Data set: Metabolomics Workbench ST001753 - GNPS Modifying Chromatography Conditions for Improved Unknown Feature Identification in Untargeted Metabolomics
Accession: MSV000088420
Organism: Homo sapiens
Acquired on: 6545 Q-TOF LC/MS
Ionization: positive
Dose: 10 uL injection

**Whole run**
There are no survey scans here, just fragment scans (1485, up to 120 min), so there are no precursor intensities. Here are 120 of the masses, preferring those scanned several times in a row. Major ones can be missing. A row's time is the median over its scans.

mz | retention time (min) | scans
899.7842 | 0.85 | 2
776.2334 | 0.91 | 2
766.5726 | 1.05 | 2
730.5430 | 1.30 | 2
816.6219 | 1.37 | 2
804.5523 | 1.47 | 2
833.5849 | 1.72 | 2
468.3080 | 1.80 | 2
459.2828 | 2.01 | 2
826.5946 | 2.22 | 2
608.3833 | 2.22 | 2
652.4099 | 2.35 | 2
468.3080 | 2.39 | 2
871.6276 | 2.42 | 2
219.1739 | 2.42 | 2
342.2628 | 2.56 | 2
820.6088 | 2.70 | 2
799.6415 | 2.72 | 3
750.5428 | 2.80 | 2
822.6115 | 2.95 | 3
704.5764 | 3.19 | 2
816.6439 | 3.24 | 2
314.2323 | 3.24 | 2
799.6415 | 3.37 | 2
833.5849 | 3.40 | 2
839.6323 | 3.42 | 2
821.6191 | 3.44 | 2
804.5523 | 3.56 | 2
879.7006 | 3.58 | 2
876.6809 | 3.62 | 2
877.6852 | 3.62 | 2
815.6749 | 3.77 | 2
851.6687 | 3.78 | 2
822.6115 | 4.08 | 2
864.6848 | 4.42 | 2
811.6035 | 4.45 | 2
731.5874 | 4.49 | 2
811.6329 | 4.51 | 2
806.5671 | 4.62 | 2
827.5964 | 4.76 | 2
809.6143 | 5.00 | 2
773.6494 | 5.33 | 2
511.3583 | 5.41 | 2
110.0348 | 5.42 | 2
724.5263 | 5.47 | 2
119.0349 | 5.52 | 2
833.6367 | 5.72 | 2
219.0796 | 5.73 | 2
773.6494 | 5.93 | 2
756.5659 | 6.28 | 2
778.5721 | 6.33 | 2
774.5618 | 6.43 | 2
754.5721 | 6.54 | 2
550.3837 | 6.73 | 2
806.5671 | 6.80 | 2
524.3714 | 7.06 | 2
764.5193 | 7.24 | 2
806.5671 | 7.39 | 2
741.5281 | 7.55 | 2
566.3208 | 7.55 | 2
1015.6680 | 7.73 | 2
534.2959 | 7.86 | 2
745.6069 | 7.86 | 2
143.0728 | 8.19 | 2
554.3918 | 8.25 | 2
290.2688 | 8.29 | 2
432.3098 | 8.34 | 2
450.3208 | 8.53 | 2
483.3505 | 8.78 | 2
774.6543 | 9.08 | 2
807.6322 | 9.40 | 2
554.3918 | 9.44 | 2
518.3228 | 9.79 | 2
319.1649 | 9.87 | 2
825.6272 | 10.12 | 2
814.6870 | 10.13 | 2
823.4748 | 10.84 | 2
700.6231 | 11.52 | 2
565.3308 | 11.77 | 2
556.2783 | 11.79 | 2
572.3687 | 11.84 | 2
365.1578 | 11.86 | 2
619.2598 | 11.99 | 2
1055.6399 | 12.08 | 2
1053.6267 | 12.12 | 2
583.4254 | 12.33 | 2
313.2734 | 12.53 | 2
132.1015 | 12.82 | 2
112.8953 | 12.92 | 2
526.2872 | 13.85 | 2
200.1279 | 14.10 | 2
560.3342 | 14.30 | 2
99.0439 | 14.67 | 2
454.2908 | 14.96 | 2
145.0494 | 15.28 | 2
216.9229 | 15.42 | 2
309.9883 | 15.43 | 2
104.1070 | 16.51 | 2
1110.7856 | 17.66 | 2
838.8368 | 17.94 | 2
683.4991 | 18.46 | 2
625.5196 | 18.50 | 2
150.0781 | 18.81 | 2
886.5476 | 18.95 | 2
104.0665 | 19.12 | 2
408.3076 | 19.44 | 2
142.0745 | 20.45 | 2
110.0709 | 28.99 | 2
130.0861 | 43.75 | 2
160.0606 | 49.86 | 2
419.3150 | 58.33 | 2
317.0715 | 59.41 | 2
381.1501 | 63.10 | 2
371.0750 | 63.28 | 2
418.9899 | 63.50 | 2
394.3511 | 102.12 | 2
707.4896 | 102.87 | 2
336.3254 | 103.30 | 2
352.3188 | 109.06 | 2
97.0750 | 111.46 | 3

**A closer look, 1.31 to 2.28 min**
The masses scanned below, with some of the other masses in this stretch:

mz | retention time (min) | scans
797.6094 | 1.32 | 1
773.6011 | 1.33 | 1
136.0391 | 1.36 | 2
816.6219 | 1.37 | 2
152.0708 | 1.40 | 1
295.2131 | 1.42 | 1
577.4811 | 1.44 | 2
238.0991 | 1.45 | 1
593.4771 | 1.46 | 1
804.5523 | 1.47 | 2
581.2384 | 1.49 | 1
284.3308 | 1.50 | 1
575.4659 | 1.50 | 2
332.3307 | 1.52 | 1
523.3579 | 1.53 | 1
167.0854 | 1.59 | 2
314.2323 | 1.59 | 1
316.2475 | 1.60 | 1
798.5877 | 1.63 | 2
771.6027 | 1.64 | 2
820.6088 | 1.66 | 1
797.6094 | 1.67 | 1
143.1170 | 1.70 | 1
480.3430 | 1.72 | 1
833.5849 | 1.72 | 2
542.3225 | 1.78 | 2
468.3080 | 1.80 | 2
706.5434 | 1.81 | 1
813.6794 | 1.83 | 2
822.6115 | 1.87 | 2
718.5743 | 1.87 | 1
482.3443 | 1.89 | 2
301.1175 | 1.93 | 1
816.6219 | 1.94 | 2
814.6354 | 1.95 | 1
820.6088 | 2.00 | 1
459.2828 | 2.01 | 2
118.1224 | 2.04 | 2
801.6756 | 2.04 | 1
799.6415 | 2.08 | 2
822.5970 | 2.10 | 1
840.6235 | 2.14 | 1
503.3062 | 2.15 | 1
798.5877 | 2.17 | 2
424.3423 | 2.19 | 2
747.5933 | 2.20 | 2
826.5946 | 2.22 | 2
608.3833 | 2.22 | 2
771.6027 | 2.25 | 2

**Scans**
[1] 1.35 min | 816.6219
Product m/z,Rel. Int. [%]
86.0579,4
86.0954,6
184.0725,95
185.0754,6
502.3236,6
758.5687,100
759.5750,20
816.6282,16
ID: Tentative composition C47H88NNaO6P+. Another ion of the same compound would help confirm this.

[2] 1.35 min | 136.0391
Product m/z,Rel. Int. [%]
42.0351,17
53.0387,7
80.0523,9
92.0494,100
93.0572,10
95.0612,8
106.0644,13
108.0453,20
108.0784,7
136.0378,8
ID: Ion formula C7H6NO2+; adduct and structure open. Another ion of the same compound would help confirm this.
Peak formulas, by exact mass:
  m/z 53.0387 C4H5+ (loss of C3HNO2)
  m/z 92.0494 C6H6N+ (loss of CO2)
  m/z 136.0378 precursor

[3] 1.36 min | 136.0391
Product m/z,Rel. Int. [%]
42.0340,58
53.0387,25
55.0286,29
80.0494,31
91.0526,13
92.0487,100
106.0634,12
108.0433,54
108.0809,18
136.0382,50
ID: Ion formula C7H6NO2+; adduct and structure open. Class: Pyridines and derivatives.
Possible structures for C7H7NO3 [M+H-H2O]+ (probability):
  1-methyl-4-oxopyridine-3-carboxylic acid, Cn1ccc(=O)c(C(=O)O)c1 0.23
  something else 0.77
Peak formulas, by exact mass:
  m/z 53.0387 C4H5+ (loss of C3HNO2)
  m/z 80.0494 C5H6N+ (loss of C2O2)
  m/z 92.0487 C6H6N+ (loss of CO2)
  m/z 108.0433 C6H6NO+ (loss of CO)
  m/z 136.0382 precursor

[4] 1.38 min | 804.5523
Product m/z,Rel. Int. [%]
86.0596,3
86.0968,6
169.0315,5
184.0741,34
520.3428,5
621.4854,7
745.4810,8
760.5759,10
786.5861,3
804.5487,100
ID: Lipid PC 38:7 (C46H78NO8P, [M+H]+); chains and positions are not fixed.
Peak formulas, by exact mass:
  m/z 86.0596 C4H8NO+
  m/z 86.0968 C5H12N+
  m/z 184.0741 C5H15NO4P+
  m/z 745.4810 C43H70O8P+ (loss of C3H9N)
  m/z 804.5487 precursor

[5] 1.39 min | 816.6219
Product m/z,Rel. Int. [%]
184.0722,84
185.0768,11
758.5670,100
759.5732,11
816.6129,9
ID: Tentative composition C47H88NNaO6P+. Another ion of the same compound would help confirm this.

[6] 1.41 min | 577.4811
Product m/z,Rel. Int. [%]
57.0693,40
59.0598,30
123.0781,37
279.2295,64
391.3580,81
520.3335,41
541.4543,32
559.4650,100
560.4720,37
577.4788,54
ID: Tentative composition C36H65O5+.

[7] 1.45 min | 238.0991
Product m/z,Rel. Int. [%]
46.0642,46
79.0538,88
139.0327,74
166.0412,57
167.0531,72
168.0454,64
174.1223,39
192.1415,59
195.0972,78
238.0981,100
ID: Tentatively Radafaxine, CC1NC(C)(C)COC1(O)c1cccc(Cl)c1 or a related isomer (C13H18ClNO2, [M+H-H2O]+). Much of the strong signal is not assigned to this ion.

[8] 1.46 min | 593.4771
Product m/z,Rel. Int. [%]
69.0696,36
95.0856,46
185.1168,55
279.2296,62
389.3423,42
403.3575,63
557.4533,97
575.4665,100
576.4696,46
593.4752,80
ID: Ion formula C36H65O6+; adduct and structure open.
Peak formulas, by exact mass:
  m/z 69.0696 C5H9+
  m/z 95.0856 C7H11+
  m/z 185.1168 C10H17O3+
  m/z 389.3423 C26H45O2+
  m/z 403.3575 C27H47O2+
  m/z 557.4533 C36H61O4+ (loss of 2 H2O)
  m/z 575.4665 C36H63O5+ (loss of H2O)
  m/z 593.4752 precursor

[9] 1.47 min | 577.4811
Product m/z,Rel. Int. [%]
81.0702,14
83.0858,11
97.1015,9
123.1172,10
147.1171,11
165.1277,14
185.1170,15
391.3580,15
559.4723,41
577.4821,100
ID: Tentative composition C36H65O5+.
Peak formulas, by exact mass:
  m/z 81.0702 C6H9+
  m/z 83.0858 C6H11+
  m/z 97.1015 C7H13+
  m/z 123.1172 C9H15+
  m/z 147.1171 C11H15+
  m/z 165.1277 C11H17O+
  m/z 185.1170 C10H17O3+
  m/z 391.3580 C26H47O2+
  m/z 559.4723 C36H63O4+ (loss of H2O)
  m/z 577.4821 precursor

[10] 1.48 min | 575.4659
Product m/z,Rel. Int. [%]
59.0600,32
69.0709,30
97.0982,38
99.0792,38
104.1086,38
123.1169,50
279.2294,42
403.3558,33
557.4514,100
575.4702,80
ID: Tentative composition C36H63O5+.

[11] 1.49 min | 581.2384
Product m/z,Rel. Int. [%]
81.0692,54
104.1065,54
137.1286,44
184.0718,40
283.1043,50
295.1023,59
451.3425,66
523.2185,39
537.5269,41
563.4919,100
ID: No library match. No confident formula. Fragments with one fitting formula: 104.1065 C5H14NO+, 81.0692 C6H9+. Often a marker: 104.1065 (choline); isomers are possible.

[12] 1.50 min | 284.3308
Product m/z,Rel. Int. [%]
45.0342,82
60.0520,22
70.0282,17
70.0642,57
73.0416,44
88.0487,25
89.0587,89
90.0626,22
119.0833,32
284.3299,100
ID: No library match. No confident formula. Fragments with one fitting formula: 70.0642 C4H8N+, 70.0282 C3H4NO+, 45.0342 C2H5O+. Often a marker: 70.0642 (proline immonium); isomers are possible.

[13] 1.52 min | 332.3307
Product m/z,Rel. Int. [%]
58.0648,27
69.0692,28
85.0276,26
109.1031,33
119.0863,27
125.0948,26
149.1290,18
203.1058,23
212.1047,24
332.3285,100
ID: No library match. No confident formula. Fragments with one fitting formula: 85.0276 C4H5O2+, 69.0692 C5H9+, 58.0648 C3H8N+.

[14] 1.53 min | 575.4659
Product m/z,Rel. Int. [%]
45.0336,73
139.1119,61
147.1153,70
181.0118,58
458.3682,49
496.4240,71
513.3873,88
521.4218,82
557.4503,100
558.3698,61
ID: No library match. No confident formula. Fragments with one fitting formula: 139.1119 C9H15O+, 45.0336 C2H5O+.

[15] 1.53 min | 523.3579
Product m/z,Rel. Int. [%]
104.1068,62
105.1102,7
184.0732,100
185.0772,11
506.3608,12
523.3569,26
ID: Tentative composition C26H53NO7P+. The selected precursor is its M+1 isotope peak.

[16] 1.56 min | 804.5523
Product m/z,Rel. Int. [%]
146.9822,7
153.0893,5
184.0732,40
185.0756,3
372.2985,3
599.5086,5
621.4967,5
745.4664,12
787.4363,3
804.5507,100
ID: Likely formula C46H78NO8P ([M+H]+, ion C46H79NO8P+). Class: Glycerophospholipids.
Peak formulas, by exact mass:
  m/z 184.0732 C5H15NO4P+
  m/z 804.5507 precursor

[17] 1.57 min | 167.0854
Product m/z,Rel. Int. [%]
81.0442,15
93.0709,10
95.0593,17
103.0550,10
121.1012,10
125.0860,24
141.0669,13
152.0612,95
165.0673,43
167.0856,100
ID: Ion formula C13H11+; adduct and structure open.

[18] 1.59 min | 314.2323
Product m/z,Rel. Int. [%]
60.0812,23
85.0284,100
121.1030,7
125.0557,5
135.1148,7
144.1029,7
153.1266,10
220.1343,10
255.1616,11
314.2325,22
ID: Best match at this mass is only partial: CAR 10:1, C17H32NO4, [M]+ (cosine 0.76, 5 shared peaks). Tentative formulas, best first: C17H32NO4+, score 0.27. Fragments with one fitting formula: 85.0284 C4H5O2+, 60.0812 C3H10N+. Often a marker: 85.0284 (the acylcarnitine marker); isomers are possible.

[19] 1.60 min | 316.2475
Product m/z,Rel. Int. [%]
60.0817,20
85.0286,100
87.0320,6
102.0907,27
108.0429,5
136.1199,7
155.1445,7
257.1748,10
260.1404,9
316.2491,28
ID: Lipid: CAR 10:0 (C17H33NO4, [M+H]+).
Peak formulas, by exact mass:
  m/z 60.0817 C3H10N+
  m/z 85.0286 C4H5O2+
  m/z 102.0907 C5H12NO+
  m/z 257.1748 C14H25O4+ (loss of C3H9N)
  m/z 316.2491 precursor

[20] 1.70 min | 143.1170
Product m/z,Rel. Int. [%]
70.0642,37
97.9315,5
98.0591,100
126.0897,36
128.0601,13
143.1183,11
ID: Tentative composition C7H15N2O+. This scan alone may not settle the call.
Peak formulas, by exact mass:
  m/z 70.0642 C4H8N+ (loss of C3H7NO)
  m/z 98.0591 C5H8NO+ (loss of C2H7N)
  m/z 143.1183 precursor

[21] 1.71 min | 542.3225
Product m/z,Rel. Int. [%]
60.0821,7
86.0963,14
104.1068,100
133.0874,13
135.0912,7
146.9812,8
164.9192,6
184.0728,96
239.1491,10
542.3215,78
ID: Likely the lipid LPC 20:5 (C28H48NO7P, [M+H]+).
Peak formulas, by exact mass:
  m/z 86.0963 C5H12N+
  m/z 104.1068 C5H14NO+
  m/z 184.0728 C5H15NO4P+
  m/z 542.3215 precursor

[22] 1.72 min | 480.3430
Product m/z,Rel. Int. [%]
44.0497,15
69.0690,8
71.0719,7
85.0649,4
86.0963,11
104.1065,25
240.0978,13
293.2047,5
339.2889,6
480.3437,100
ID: Tentatively the lipid LPC O-16:1 (C24H50NO6P, [M+H]+).
Peak formulas, by exact mass:
  m/z 44.0497 C2H6N+
  m/z 69.0690 C5H9+
  m/z 85.0649 C5H9O+
  m/z 86.0963 C5H12N+
  m/z 104.1065 C5H14NO+
  m/z 339.2889 C21H39O3+
  m/z 480.3437 precursor

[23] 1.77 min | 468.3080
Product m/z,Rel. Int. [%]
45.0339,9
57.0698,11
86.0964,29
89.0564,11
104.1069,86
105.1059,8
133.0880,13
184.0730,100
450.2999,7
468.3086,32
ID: [M+H]+ of LPC 14:0, C22H46NO7P (rule-based lipid annotation).
Peak formulas, by exact mass:
  m/z 45.0339 C2H5O+
  m/z 57.0698 C4H9+
  m/z 86.0964 C5H12N+
  m/z 104.1069 C5H14NO+
  m/z 133.0880 C9H11N+•
  m/z 184.0730 C5H15NO4P+
  m/z 450.2999 C22H45NO6P+ (loss of H2O)
  m/z 468.3086 precursor

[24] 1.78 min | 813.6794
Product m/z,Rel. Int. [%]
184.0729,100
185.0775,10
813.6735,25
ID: Likely formula C47H93N2O6P ([M+H]+, ion C47H94N2O6P+). Class: Sphingolipids.
Peak formulas, by exact mass:
  m/z 184.0729 C5H15NO4P+

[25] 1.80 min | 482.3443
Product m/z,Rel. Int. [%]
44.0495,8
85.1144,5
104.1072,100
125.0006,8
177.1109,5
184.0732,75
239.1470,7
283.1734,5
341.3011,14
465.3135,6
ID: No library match. No confident formula. Fragments with one fitting formula: 104.1072 C5H14NO+, 44.0495 C2H6N+. Often a marker: 104.1072 (choline); isomers are possible.

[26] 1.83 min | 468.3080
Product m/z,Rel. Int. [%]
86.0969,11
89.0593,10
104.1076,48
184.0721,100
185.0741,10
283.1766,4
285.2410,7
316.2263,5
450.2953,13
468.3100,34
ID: Fragments are those of a lysophosphatidylcholine. Mass fits LPC 14:0, C22H46NO7P, as [M+H]+.
Peak formulas, by exact mass:
  m/z 86.0969 C5H12N+
  m/z 89.0593 C4H9O2+
  m/z 104.1076 C5H14NO+
  m/z 184.0721 C5H15NO4P+
  m/z 285.2410 C17H33O3+
  m/z 316.2263 C20H30NO2+
  m/z 450.2953 C22H45NO6P+ (loss of H2O)
  m/z 468.3100 precursor

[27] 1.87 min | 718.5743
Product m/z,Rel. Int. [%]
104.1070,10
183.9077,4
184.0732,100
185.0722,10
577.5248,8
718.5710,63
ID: Level 3: PC O-32:1 | C40H80NO7P | [M+H]+.
Peak formulas, by exact mass:
  m/z 104.1070 C5H14NO+
  m/z 184.0732 C5H15NO4P+
  m/z 718.5710 precursor

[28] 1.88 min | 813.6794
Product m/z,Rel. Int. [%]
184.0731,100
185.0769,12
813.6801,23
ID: Level 3: SM 42:2;O2 | C47H93N2O6P | [M+H]+.
Peak formulas, by exact mass:
  m/z 184.0731 C5H15NO4P+
  m/z 813.6801 precursor

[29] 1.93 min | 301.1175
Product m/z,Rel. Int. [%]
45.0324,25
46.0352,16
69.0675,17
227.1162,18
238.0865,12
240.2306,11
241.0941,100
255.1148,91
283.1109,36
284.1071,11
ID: Tentative composition C16H17N2O4+. This spectrum alone may not be enough to confirm it.

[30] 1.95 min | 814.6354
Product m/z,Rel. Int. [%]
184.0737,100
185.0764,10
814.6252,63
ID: Likely formula C46H88NO8P ([M+H]+, ion C46H89NO8P+). Class: Glycerophospholipids.
Peak formulas, by exact mass:
  m/z 184.0737 C5H15NO4P+
  m/z 814.6252 precursor

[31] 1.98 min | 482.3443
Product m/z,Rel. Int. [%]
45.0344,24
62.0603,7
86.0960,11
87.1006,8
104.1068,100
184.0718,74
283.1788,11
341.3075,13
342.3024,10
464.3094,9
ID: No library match. No confident formula. Fragments with one fitting formula: 104.1068 C5H14NO+, 86.0960 C5H12N+, 62.0603 C2H8NO+. Often a marker: 104.1068 (choline); isomers are possible.

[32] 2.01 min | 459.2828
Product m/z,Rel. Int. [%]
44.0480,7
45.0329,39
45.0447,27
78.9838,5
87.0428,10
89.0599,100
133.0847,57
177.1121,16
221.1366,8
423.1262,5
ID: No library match. No confident formula. Fragments with one fitting formula: 89.0599 C4H9O2+, 45.0329 C2H5O+. Often a marker: 89.0599 (polyethylene glycol unit); isomers are possible.

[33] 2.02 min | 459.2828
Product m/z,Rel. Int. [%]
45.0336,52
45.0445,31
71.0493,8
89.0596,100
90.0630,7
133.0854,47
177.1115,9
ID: [M+H]+ of C20H42O11; probably decaethylene glycol, OCCOCCOCCOCCOCCOCCOCCOCCOCCOCCO or a near isomer.
Possible structures for C20H42O11 [M+H]+ (probability):
  decaethylene glycol, OCCOCCOCCOCCOCCOCCOCCOCCOCCOCCO 0.40
  something else 0.60
Peak formulas, by exact mass:
  m/z 45.0336 C2H5O+
  m/z 71.0493 C4H7O+
  m/z 89.0596 C4H9O2+
  m/z 133.0854 C6H13O3+
  m/z 177.1115 C8H17O4+

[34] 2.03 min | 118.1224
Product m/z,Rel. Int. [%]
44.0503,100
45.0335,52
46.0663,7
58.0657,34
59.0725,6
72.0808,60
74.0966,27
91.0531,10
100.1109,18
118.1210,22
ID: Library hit: N,N-Diethylethanolamine; C6H15NO; [M+H]+; CCN(CC)CCO. Compound class: Organonitrogen compounds.
Peak formulas, by exact mass:
  m/z 44.0503 C2H6N+ (loss of C4H10O)
  m/z 45.0335 C2H5O+ (loss of C4H11N)
  m/z 58.0657 C3H8N+ (loss of C3H8O)
  m/z 72.0808 C4H10N+ (loss of C2H6O)
  m/z 74.0966 C4H12N+ (loss of C2H4O)

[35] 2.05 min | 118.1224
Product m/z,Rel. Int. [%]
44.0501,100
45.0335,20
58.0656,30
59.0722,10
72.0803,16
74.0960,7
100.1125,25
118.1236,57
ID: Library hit: N,N-Diethylethanolamine; C6H15NO; [M+H]+; CCN(CC)CCO.
Peak formulas, by exact mass:
  m/z 44.0501 C2H6N+ (loss of C4H10O)
  m/z 45.0335 C2H5O+ (loss of C4H11N)
  m/z 58.0656 C3H8N+ (loss of C3H8O)
  m/z 72.0803 C4H10N+ (loss of C2H6O)
  m/z 74.0960 C4H12N+ (loss of C2H4O)
  m/z 100.1125 C6H14N+ (loss of H2O)
  m/z 118.1236 precursor

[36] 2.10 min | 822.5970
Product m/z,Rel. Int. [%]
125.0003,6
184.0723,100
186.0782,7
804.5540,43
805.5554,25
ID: Ion formula C47H85NO8P+; adduct and structure open. Class: Glycerophospholipids.
Peak formulas, by exact mass:
  m/z 125.0003 C2H6O4P+
  m/z 184.0723 C5H15NO4P+

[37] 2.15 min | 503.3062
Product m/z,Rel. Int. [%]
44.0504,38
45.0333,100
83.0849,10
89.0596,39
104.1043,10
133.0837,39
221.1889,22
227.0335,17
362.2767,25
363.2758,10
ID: Likely undecaethylene glycol, OCCOCCOCCOCCOCCOCCOCCOCCOCCOCCOCCO (C22H46O12, [M+H]+). Class: Organooxygen compounds.
Possible structures for C22H46O12 [M+H]+ (probability):
  undecaethylene glycol, OCCOCCOCCOCCOCCOCCOCCOCCOCCOCCOCCO 0.78
  something else 0.22
Peak formulas, by exact mass:
  m/z 45.0333 C2H5O+
  m/z 83.0849 C6H11+
  m/z 89.0596 C4H9O2+
  m/z 221.1889 C15H25O+
  m/z 363.2758 C19H39O6+

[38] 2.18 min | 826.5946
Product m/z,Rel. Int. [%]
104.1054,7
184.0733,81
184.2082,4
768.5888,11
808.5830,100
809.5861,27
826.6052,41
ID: Likely formula C46H84NO9P ([M+H]+, ion C46H85NO9P+). Class: Glycerophospholipids.
Peak formulas, by exact mass:
  m/z 184.0733 C5H15NO4P+
  m/z 768.5888 C44H83NO7P+ (loss of C2H2O2)
  m/z 808.5830 C46H83NO8P+ (loss of H2O)

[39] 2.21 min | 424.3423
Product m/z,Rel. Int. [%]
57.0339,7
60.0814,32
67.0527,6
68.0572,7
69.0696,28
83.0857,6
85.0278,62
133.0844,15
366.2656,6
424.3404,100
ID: Ion formula C25H46NO4+; adduct and structure open. Class: Fatty Acyls.
Peak formulas, by exact mass:
  m/z 57.0339 C3H5O+
  m/z 60.0814 C3H10N+
  m/z 69.0696 C5H9+
  m/z 83.0857 C6H11+
  m/z 85.0278 C4H5O2+
  m/z 424.3404 precursor

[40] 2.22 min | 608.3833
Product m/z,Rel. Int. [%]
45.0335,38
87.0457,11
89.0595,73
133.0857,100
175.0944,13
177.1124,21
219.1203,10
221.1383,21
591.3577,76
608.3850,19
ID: C26H54O14, [M+NH4]+: HO-PEG13-OH or an isomer (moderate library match). OCCOCCOCCOCCOCCOCCOCCOCCOCCOCCOCCOCCOCCO.
Peak formulas, by exact mass:
  m/z 89.0595 C4H9O2+
  m/z 133.0857 C6H13O3+
  m/z 177.1124 C8H17O4+
  m/z 221.1383 C10H21O5+
  m/z 608.3850 precursor

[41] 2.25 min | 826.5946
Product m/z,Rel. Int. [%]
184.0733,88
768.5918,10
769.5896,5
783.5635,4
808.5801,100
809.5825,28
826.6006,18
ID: Likely formula C46H84NO9P ([M+H]+, ion C46H85NO9P+).
Peak formulas, by exact mass:
  m/z 184.0733 C5H15NO4P+
  m/z 768.5918 C44H83NO7P+ (loss of C2H2O2)
  m/z 808.5801 C46H83NO8P+ (loss of H2O)
  m/z 826.6006 precursor

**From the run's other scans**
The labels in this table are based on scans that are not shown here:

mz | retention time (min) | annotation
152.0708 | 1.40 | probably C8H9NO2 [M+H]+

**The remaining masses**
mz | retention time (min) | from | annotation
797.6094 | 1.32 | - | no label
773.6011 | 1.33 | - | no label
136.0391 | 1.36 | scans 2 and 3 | probably C7H6NO2+
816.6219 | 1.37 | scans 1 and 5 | tentatively C47H88NNaO6P+
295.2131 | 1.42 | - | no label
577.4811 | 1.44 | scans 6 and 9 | tentatively C36H65O5+
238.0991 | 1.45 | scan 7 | tentatively Radafaxine or an isomer, C13H18ClNO2 [M+H-H2O]+ (the spectrum may be mixed)
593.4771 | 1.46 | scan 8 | C36H65O6+
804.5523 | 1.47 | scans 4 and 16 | PC 38:7, C46H78NO8P [M+H]+
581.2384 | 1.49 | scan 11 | no label
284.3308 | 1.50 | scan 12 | no label
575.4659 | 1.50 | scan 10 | tentatively C36H63O5+
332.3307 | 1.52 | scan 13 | no label
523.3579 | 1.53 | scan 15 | perhaps an isotope peak of C26H53NO7P+
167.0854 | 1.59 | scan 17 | probably C13H11+
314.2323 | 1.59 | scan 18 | no label
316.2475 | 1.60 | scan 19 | CAR 10:0, C17H33NO4 [M+H]+
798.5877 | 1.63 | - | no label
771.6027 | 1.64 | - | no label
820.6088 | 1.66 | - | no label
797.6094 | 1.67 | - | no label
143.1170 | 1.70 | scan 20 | tentatively C7H15N2O+
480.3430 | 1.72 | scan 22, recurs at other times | tentatively LPC O-16:1, C24H50NO6P [M+H]+ (perhaps background, or a peak's tail)
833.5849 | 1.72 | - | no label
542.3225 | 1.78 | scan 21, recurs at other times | likely LPC 20:5, C28H48NO7P [M+H]+ (perhaps background, or a peak's tail)
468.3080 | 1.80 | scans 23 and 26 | LPC 14:0, C22H46NO7P [M+H]+
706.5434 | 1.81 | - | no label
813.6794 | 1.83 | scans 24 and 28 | SM 42:2;O2, C47H93N2O6P [M+H]+
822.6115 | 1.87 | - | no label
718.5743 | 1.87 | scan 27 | PC O-32:1, C40H80NO7P [M+H]+
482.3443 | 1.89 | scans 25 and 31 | no label
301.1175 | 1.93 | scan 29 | tentatively C16H17N2O4+
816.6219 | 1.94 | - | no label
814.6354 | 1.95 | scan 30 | probably C46H88NO8P [M+H]+
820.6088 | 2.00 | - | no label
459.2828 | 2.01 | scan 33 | likely decaethylene glycol or an isomer, C20H42O11 [M+H]+, usually a lab contaminant
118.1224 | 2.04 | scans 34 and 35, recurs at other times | putatively N,N-Diethylethanolamine, C6H15NO [M+H]+, usually a lab contaminant (perhaps background, or a peak's tail)
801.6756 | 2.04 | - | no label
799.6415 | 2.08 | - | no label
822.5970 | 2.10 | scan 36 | C47H85NO8P+
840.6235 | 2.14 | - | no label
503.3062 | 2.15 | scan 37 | likely undecaethylene glycol, C22H46O12 [M+H]+, usually a lab contaminant
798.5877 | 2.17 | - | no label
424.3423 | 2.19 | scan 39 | C25H46NO4+
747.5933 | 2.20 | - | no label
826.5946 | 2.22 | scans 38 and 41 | probably C46H84NO9P [M+H]+
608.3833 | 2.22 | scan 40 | tentatively HO-PEG13-OH or an isomer, C26H54O14 [M+NH4]+, usually a lab contaminant
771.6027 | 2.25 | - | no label